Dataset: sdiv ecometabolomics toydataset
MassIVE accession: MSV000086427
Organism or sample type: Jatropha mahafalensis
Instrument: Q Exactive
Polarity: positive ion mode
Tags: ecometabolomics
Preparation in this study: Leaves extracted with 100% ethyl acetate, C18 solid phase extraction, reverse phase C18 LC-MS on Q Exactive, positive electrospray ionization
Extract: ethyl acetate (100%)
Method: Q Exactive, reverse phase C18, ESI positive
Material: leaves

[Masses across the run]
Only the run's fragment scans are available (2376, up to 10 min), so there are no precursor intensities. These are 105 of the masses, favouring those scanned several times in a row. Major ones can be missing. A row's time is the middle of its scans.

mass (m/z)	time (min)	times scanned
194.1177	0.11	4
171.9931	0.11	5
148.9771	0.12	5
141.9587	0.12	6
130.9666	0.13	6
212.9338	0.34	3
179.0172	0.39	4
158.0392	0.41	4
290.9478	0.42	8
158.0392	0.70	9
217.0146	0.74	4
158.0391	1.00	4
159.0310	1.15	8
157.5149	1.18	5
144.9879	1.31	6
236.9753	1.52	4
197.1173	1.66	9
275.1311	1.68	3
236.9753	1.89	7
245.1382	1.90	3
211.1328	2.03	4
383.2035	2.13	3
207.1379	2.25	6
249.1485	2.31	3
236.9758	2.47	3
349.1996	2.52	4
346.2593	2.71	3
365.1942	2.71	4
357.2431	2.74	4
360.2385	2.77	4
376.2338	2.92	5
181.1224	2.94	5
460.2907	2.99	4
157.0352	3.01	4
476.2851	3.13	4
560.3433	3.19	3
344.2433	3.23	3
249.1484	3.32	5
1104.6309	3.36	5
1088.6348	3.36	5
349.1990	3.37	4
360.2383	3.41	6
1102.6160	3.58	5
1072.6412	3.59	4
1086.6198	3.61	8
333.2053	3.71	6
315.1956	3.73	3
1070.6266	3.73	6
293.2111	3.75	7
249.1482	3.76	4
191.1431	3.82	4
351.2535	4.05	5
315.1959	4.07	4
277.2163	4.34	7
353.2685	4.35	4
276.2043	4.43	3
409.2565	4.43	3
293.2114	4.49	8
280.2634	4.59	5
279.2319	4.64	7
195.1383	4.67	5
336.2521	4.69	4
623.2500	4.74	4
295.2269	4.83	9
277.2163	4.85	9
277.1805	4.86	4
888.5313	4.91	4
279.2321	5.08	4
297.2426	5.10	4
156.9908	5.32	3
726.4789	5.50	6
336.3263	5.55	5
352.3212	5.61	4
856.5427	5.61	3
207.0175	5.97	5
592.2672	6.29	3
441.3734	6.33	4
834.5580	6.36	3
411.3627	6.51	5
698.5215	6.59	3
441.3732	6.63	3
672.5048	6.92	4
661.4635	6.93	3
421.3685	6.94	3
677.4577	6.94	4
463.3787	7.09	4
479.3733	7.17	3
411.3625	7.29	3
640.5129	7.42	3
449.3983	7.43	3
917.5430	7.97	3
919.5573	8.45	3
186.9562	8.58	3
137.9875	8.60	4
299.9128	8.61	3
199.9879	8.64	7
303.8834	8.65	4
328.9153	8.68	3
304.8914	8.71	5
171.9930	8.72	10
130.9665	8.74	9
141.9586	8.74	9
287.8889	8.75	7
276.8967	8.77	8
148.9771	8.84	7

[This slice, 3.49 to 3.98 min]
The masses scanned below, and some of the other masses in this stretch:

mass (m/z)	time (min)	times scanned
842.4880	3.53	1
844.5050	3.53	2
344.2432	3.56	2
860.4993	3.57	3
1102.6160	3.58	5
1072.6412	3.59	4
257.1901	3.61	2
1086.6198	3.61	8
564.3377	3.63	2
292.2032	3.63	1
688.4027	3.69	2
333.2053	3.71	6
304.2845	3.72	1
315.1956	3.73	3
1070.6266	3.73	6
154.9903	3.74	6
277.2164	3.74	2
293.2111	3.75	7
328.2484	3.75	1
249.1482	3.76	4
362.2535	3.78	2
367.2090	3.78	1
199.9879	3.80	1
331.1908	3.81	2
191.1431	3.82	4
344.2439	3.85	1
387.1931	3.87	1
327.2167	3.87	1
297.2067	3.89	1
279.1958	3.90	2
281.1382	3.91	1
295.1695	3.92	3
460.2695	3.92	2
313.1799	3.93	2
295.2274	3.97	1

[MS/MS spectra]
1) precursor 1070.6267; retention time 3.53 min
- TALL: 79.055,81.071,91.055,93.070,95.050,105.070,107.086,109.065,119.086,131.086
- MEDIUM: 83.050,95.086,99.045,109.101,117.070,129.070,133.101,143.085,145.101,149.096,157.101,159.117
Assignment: By mass alone: 159.117 C12H15+, 157.101 C12H13+, 145.101 C11H13+, 143.085 C11H11+, 131.086 C10H11+, 129.070 C10H9+, 119.086 C9H11+, 117.070 C9H9+, 109.101 C8H13+, 107.086 C8H11+, 105.070 C8H9+, 99.045 C5H7O2+, 95.086 C7H11+, 95.050 C6H7O+, 93.070 C7H9+, 91.055 C7H7+, 83.050 C5H7O+, 81.071 C6H9+, 79.055 C6H7+. Possible markers: 91.055 (benzyl or tropylium).

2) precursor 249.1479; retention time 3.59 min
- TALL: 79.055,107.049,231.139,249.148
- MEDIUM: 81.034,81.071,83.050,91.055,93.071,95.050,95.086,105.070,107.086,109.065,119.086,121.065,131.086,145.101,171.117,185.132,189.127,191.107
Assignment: Composition C15H21O3+; not identified further.
Peak formulas, by exact mass:
- 79.055 C6H7+
- 81.034 C5H5O+
- 81.071 C6H9+
- 83.050 C5H7O+
- 91.055 C7H7+
- 93.071 C7H9+
- 95.050 C6H7O+
- 95.086 C7H11+
- 105.070 C8H9+
- 107.049 C7H7O+
- 107.086 C8H11+
- 109.065 C7H9O+
- 119.086 C9H11+
- 121.065 C8H9O+
- 131.086 C10H11+
- 145.101 C11H13+
- 171.117 C13H15+
- 185.132 C14H17+
- 189.127 C13H17O+
- 191.107 C12H15O2+
- 231.139 C15H19O2+
- 249.148 C15H21O3+ precursor

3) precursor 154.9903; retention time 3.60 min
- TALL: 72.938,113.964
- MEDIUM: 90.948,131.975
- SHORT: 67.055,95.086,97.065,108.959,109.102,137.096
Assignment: Reads as inorganic or metal-containing ion.

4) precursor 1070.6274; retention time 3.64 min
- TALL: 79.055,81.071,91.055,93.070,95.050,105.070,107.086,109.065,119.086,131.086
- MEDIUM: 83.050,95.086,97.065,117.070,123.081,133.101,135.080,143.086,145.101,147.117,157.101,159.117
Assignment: By mass alone: 159.117 C12H15+, 157.101 C12H13+, 147.117 C11H15+, 145.101 C11H13+, 143.086 C11H11+, 131.086 C10H11+, 123.081 C8H11O+, 119.086 C9H11+, 117.070 C9H9+, 107.086 C8H11+, 105.070 C8H9+, 97.065 C6H9O+, 95.086 C7H11+, 95.050 C6H7O+, 93.070 C7H9+, 91.055 C7H7+, 83.050 C5H7O+, 81.071 C6H9+, 79.055 C6H7+. Possible markers: 91.055 (benzyl or tropylium).

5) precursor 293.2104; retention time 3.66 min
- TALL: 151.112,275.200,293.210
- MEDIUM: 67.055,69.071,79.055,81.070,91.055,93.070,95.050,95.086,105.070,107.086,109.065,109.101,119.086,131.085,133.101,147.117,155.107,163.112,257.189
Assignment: Composition C18H29O3+; not identified further.
Peak formulas, by exact mass:
- 67.055 C5H7+
- 69.071 C5H9+
- 79.055 C6H7+
- 81.070 C6H9+
- 91.055 C7H7+
- 93.070 C7H9+
- 95.050 C6H7O+
- 95.086 C7H11+
- 105.070 C8H9+
- 107.086 C8H11+
- 109.065 C7H9O+
- 109.101 C8H13+
- 119.086 C9H11+
- 131.085 C10H11+
- 147.117 C11H15+
- 151.112 C10H15O+
- 155.107 C9H15O2+
- 163.112 C11H15O+
- 293.210 C18H29O3+ precursor

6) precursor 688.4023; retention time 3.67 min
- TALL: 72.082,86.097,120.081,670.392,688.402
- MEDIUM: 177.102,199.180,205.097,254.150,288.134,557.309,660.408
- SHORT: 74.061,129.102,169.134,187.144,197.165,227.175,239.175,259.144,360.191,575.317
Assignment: [M+H]+ of C34H53N7O8; a weak lead is CCC(C)C1NC(=O)C(C(C)O)NC(=O)CNC(=O)C(Cc2ccccc2)NC(=O)C(C(C)C)NC(=O)CNC(=O)C(CC(C)C)NC1=O or something close to it. Class: Carboxylic acids and derivatives.
Chance of each structure for C34H53N7O8 [M+H]+:
- CCC(C)C1NC(=O)C(C(C)O)NC(=O)CNC(=O)C(Cc2ccccc2)NC(=O)C(C(C)C)NC(=O)CNC(=O)C(CC(C)C)NC1=O (40%)
- CC(C)CC1NC(=O)C(CC(C)C)NC(=O)C(C(C)O)NC(=O)CNC(=O)C(Cc2ccccc2)NC(=O)C(C(C)C)NC(=O)CNC1=O (in silico) (4%)
- none of these (56%)
Peak formulas, by exact mass:
- 72.082 C4H10N+
- 74.061 C3H8NO+
- 86.097 C5H12N+
- 120.081 C8H10N+
- 129.102 C6H13N2O+
- 169.134 C9H17N2O+
- 177.102 C10H13N2O+
- 187.144 C9H19N2O2+
- 197.165 C11H21N2O+
- 199.180 C11H23N2O+
- 205.097 C11H13N2O2+
- 239.175 C13H23N2O2+
- 557.309 C28H41N6O6+
- 660.408 C33H54N7O7+
- 670.392 C34H52N7O7+
- 688.402 C34H54N7O8+ precursor

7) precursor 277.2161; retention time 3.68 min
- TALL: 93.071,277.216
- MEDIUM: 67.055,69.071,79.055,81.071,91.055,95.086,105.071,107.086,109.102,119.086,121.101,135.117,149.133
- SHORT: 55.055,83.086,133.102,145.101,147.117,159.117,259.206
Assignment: Composition C18H29O2+; not identified further.
Peak formulas, by exact mass:
- 55.055 C4H7+
- 67.055 C5H7+
- 69.071 C5H9+
- 79.055 C6H7+
- 81.071 C6H9+
- 83.086 C6H11+
- 91.055 C7H7+
- 93.071 C7H9+
- 95.086 C7H11+
- 105.071 C8H9+
- 107.086 C8H11+
- 109.102 C8H13+
- 119.086 C9H11+
- 135.117 C10H15+
- 145.101 C11H13+
- 147.117 C11H15+
- 149.133 C11H17+
- 159.117 C12H15+
- 259.206 C18H27O+
- 277.216 C18H29O2+ precursor

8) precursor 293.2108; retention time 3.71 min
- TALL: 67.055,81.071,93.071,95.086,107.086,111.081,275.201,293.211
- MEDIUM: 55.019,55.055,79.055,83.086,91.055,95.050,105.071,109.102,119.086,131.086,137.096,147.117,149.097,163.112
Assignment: Composition C18H29O3+; not identified further. Class: Fatty Acyls.
Peak formulas, by exact mass:
- 55.019 C3H3O+
- 55.055 C4H7+
- 67.055 C5H7+
- 79.055 C6H7+
- 81.071 C6H9+
- 83.086 C6H11+
- 91.055 C7H7+
- 93.071 C7H9+
- 95.050 C6H7O+
- 95.086 C7H11+
- 105.071 C8H9+
- 107.086 C8H11+
- 109.102 C8H13+
- 111.081 C7H11O+
- 119.086 C9H11+
- 131.086 C10H11+
- 137.096 C9H13O+
- 147.117 C11H15+
- 149.097 C10H13O+
- 163.112 C11H15O+
- 275.201 C18H27O2+
- 293.211 C18H29O3+ precursor

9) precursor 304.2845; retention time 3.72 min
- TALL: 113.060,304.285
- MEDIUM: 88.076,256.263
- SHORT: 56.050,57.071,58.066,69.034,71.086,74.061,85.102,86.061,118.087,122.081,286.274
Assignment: Composition C17H38NO3+; not identified further. Class: Organonitrogen compounds.
Peak formulas, by exact mass:
- 56.050 C3H6N+
- 57.071 C4H9+
- 58.066 C3H8N+
- 69.034 C4H5O+
- 71.086 C5H11+
- 74.061 C3H8NO+
- 88.076 C4H10NO+
- 113.060 C6H9O2+
- 118.087 C5H12NO2+
- 122.081 C4H12NO3+
- 256.263 C16H34NO+
- 286.274 C17H36NO2+
- 304.285 C17H38NO3+ precursor

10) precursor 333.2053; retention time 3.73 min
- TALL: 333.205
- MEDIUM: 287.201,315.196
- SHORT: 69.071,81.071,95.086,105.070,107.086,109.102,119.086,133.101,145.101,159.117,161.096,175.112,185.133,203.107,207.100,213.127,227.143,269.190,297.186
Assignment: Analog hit: 3,8,12,16-tetramethyl-7,18-dioxatricyclo[13.3.0.06,8]octadeca-2,11,15-trien-17-one | CC1=CCCC2(C)OC2CCC(C)=CC2OC(=O)C(C)=C2CC1 | [M+H]+ | delta +15.9949 | +O. So [M+H]+ of C20H28O4. The scaffold is a hypothesis.
Peak formulas, by exact mass:
- 69.071 C5H9+
- 81.071 C6H9+
- 95.086 C7H11+
- 105.070 C8H9+
- 107.086 C8H11+
- 109.102 C8H13+
- 119.086 C9H11+
- 145.101 C11H13+
- 159.117 C12H15+
- 161.096 C11H13O+
- 175.112 C12H15O+
- 185.133 C14H17+
- 213.127 C15H17O+
- 227.143 C16H19O+
- 269.190 C19H25O+
- 287.201 C19H27O2+
- 297.186 C20H25O2+
- 315.196 C20H27O3+
- 333.205 C20H29O4+ precursor

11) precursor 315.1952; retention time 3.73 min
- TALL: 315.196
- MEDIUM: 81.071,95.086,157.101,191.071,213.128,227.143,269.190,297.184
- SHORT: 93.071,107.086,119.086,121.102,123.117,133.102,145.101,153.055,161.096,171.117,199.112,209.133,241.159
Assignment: Appears at about the same time as scan 10, and the two masses fit one molecule, C20H28O4, as [M+H]+ there and [M+H-H2O]+ here. The ion is then C20H27O3+.
Peak formulas, by exact mass:
- 81.071 C6H9+
- 93.071 C7H9+
- 95.086 C7H11+
- 107.086 C8H11+
- 119.086 C9H11+
- 123.117 C9H15+
- 145.101 C11H13+
- 153.055 C8H9O3+
- 157.101 C12H13+
- 161.096 C11H13O+
- 171.117 C13H15+
- 191.071 C11H11O3+
- 199.112 C14H15O+
- 209.133 C16H17+
- 213.128 C15H17O+
- 227.143 C16H19O+
- 241.159 C17H21O+
- 269.190 C19H25O+
- 315.196 C20H27O3+ precursor

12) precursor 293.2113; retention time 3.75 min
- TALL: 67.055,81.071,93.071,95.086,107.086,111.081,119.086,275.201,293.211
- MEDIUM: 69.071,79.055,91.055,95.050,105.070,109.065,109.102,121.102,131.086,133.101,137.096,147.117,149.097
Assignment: Composition C18H29O3+; not identified further.
Peak formulas, by exact mass:
- 67.055 C5H7+
- 69.071 C5H9+
- 79.055 C6H7+
- 81.071 C6H9+
- 91.055 C7H7+
- 93.071 C7H9+
- 95.050 C6H7O+
- 95.086 C7H11+
- 105.070 C8H9+
- 107.086 C8H11+
- 109.065 C7H9O+
- 109.102 C8H13+
- 111.081 C7H11O+
- 119.086 C9H11+
- 131.086 C10H11+
- 137.096 C9H13O+
- 147.117 C11H15+
- 149.097 C10H13O+
- 275.201 C18H27O2+
- 293.211 C18H29O3+ precursor

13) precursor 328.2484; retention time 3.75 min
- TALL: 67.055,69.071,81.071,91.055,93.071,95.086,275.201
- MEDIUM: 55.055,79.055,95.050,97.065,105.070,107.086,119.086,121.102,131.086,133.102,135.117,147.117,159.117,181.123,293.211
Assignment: Ion C18H34NO4+, likely [M+NH4]+ of C18H30O4; structure open.
Peak formulas, by exact mass:
- 55.055 C4H7+
- 67.055 C5H7+
- 69.071 C5H9+
- 79.055 C6H7+
- 81.071 C6H9+
- 91.055 C7H7+
- 93.071 C7H9+
- 95.050 C6H7O+
- 95.086 C7H11+
- 97.065 C6H9O+
- 105.070 C8H9+
- 107.086 C8H11+
- 119.086 C9H11+
- 131.086 C10H11+
- 135.117 C10H15+
- 147.117 C11H15+
- 159.117 C12H15+
- 181.123 C11H17O2+
- 275.201 C18H27O2+
- 293.211 C18H29O3+

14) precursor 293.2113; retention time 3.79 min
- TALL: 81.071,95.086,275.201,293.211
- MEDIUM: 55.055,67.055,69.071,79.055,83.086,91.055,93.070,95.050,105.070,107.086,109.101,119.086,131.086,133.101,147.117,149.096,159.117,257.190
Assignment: Appears at about the same time as scan 13, and together they fit one molecule, C18H30O4, as [M+NH4]+ there and [M+H-H2O]+ here. The ion is then C18H29O3+.
Peak formulas, by exact mass:
- 55.055 C4H7+
- 67.055 C5H7+
- 69.071 C5H9+
- 79.055 C6H7+
- 81.071 C6H9+
- 83.086 C6H11+
- 91.055 C7H7+
- 93.070 C7H9+
- 95.050 C6H7O+
- 95.086 C7H11+
- 105.070 C8H9+
- 107.086 C8H11+
- 109.101 C8H13+
- 119.086 C9H11+
- 131.086 C10H11+
- 147.117 C11H15+
- 149.096 C10H13O+
- 159.117 C12H15+
- 257.190 C18H25O+
- 275.201 C18H27O2+
- 293.211 C18H29O3+ precursor

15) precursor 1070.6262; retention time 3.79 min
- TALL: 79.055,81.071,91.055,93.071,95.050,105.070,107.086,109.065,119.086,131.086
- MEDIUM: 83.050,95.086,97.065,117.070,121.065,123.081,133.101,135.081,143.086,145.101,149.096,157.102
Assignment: By mass alone: 157.102 C12H13+, 145.101 C11H13+, 143.086 C11H11+, 131.086 C10H11+, 119.086 C9H11+, 117.070 C9H9+, 109.065 C7H9O+, 107.086 C8H11+, 105.070 C8H9+, 97.065 C6H9O+, 95.086 C7H11+, 95.050 C6H7O+, 93.071 C7H9+, 91.055 C7H7+, 83.050 C5H7O+, 81.071 C6H9+, 79.055 C6H7+. Possible markers: 91.055 (benzyl or tropylium).

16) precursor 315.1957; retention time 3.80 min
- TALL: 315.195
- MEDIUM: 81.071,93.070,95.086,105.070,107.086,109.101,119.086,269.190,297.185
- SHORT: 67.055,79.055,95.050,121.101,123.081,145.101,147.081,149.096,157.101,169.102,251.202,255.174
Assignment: Elutes with scan 10, and together they fit one molecule, C20H28O4, as [M+H]+ there and [M+H-H2O]+ here. The ion is then C20H27O3+.
Peak formulas, by exact mass:
- 67.055 C5H7+
- 79.055 C6H7+
- 81.071 C6H9+
- 93.070 C7H9+
- 95.050 C6H7O+
- 95.086 C7H11+
- 105.070 C8H9+
- 107.086 C8H11+
- 109.101 C8H13+
- 119.086 C9H11+
- 123.081 C8H11O+
- 145.101 C11H13+
- 147.081 C10H11O+
- 149.096 C10H13O+
- 157.101 C12H13+
- 169.102 C13H13+
- 255.174 C18H23O+
- 269.190 C19H25O+
- 297.185 C20H25O2+
- 315.195 C20H27O3+ precursor

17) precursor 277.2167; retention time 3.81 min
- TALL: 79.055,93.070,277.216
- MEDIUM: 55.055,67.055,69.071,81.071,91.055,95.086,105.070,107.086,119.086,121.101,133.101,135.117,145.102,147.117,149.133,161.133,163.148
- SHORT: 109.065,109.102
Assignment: Composition C18H29O2+; not identified further.
Peak formulas, by exact mass:
- 55.055 C4H7+
- 67.055 C5H7+
- 69.071 C5H9+
- 79.055 C6H7+
- 81.071 C6H9+
- 91.055 C7H7+
- 93.070 C7H9+
- 95.086 C7H11+
- 105.070 C8H9+
- 107.086 C8H11+
- 109.065 C7H9O+
- 109.102 C8H13+
- 119.086 C9H11+
- 135.117 C10H15+
- 145.102 C11H13+
- 147.117 C11H15+
- 149.133 C11H17+
- 161.133 C12H17+
- 163.148 C12H19+
- 277.216 C18H29O2+ precursor

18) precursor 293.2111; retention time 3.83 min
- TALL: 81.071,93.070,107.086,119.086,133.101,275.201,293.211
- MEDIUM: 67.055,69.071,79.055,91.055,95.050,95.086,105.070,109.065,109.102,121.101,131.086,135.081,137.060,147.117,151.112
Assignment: Elutes with scan 13, and together they fit one molecule, C18H30O4, as [M+NH4]+ there and [M+H-H2O]+ here. That would make the ion C18H29O3+.
Peak formulas, by exact mass:
- 67.055 C5H7+
- 69.071 C5H9+
- 79.055 C6H7+
- 81.071 C6H9+
- 91.055 C7H7+
- 93.070 C7H9+
- 95.050 C6H7O+
- 95.086 C7H11+
- 105.070 C8H9+
- 107.086 C8H11+
- 109.065 C7H9O+
- 109.102 C8H13+
- 119.086 C9H11+
- 131.086 C10H11+
- 135.081 C9H11O+
- 137.060 C8H9O2+
- 147.117 C11H15+
- 151.112 C10H15O+
- 275.201 C18H27O2+
- 293.211 C18H29O3+ precursor

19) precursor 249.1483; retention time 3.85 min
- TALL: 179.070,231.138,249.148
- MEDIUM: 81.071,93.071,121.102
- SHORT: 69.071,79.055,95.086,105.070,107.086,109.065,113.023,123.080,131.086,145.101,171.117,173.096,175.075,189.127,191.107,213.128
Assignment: Composition C15H21O3+; not identified further.
Peak formulas, by exact mass:
- 69.071 C5H9+
- 79.055 C6H7+
- 81.071 C6H9+
- 93.071 C7H9+
- 95.086 C7H11+
- 105.070 C8H9+
- 107.086 C8H11+
- 109.065 C7H9O+
- 113.023 C5H5O3+
- 123.080 C8H11O+
- 131.086 C10H11+
- 145.101 C11H13+
- 171.117 C13H15+
- 173.096 C12H13O+
- 175.075 C11H11O2+
- 179.070 C10H11O3+
- 189.127 C13H17O+
- 191.107 C12H15O2+
- 213.128 C15H17O+
- 231.138 C15H19O2+
- 249.148 C15H21O3+ precursor

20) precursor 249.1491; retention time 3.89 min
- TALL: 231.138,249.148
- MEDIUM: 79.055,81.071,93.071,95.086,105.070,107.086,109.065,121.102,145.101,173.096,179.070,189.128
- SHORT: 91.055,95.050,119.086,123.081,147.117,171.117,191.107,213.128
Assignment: Composition C15H21O3+; not identified further.
Peak formulas, by exact mass:
- 79.055 C6H7+
- 81.071 C6H9+
- 91.055 C7H7+
- 93.071 C7H9+
- 95.050 C6H7O+
- 95.086 C7H11+
- 105.070 C8H9+
- 107.086 C8H11+
- 109.065 C7H9O+
- 119.086 C9H11+
- 123.081 C8H11O+
- 145.101 C11H13+
- 147.117 C11H15+
- 171.117 C13H15+
- 173.096 C12H13O+
- 179.070 C10H11O3+
- 189.128 C13H17O+
- 191.107 C12H15O2+
- 213.128 C15H17O+
- 231.138 C15H19O2+
- 249.148 C15H21O3+ precursor

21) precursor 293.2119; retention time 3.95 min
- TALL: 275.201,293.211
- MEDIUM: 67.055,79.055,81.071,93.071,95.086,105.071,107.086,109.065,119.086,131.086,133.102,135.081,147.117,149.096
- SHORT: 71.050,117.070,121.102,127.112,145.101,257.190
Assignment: Comes out with scan 13, and together they fit one molecule, C18H30O4, as [M+NH4]+ there and [M+H-H2O]+ here. So this ion is probably C18H29O3+.
Peak formulas, by exact mass:
- 67.055 C5H7+
- 71.050 C4H7O+
- 79.055 C6H7+
- 81.071 C6H9+
- 93.071 C7H9+
- 95.086 C7H11+
- 105.071 C8H9+
- 107.086 C8H11+
- 109.065 C7H9O+
- 117.070 C9H9+
- 119.086 C9H11+
- 127.112 C8H15O+
- 131.086 C10H11+
- 135.081 C9H11O+
- 145.101 C11H13+
- 147.117 C11H15+
- 149.096 C10H13O+
- 257.190 C18H25O+
- 275.201 C18H27O2+
- 293.211 C18H29O3+ precursor

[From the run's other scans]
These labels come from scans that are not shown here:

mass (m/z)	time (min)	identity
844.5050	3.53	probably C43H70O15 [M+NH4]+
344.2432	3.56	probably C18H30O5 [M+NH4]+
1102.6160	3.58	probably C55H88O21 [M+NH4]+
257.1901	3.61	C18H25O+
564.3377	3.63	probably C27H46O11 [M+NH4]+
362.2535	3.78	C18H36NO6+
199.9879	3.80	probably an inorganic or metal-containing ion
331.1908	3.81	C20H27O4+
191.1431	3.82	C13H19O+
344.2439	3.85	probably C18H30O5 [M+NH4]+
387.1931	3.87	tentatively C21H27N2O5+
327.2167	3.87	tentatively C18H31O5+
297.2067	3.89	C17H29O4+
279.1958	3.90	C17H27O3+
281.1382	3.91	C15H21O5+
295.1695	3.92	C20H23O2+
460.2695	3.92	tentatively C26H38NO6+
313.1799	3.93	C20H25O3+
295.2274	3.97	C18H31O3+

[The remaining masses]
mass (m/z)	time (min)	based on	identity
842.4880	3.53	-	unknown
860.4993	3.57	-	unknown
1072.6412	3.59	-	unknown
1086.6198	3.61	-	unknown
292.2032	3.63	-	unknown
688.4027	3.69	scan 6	tentatively CCC(C)C1NC(=O)C(C(C)O)NC(=O)CNC(=O)C(Cc2ccccc2)NC(=O)C(C(C)C)NC(=O)CNC(=O)C(CC(C)C)NC1=O or an isomer, C34H53N7O8 [M+H]+
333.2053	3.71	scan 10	probably C20H28O4 [M+H]+
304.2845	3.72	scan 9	C17H38NO3+
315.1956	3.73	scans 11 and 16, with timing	probably [M+H-H2O]+ of the molecule that gives 333.2053 (C20H28O4)
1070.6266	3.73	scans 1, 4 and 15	unknown
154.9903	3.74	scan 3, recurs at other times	probably an inorganic or metal-containing ion (perhaps background, or a peak's tail)
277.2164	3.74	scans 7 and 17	C18H29O2+
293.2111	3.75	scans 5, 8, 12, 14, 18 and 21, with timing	probably [M+H-H2O]+ of the molecule that gives 328.2484 (C18H30O4)
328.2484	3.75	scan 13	probably C18H30O4 [M+NH4]+
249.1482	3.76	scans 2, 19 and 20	C15H21O3+
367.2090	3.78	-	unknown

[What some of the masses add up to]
- At 3.71 min, 2 masses probably come from one molecule, C20H28O4: 333.2053 [M+H]+ and 315.1956 [M+H-H2O]+.
- At 3.75 min, 2 masses probably come from one molecule, C18H30O4: 328.2484 [M+NH4]+ and 293.2111 [M+H-H2O]+.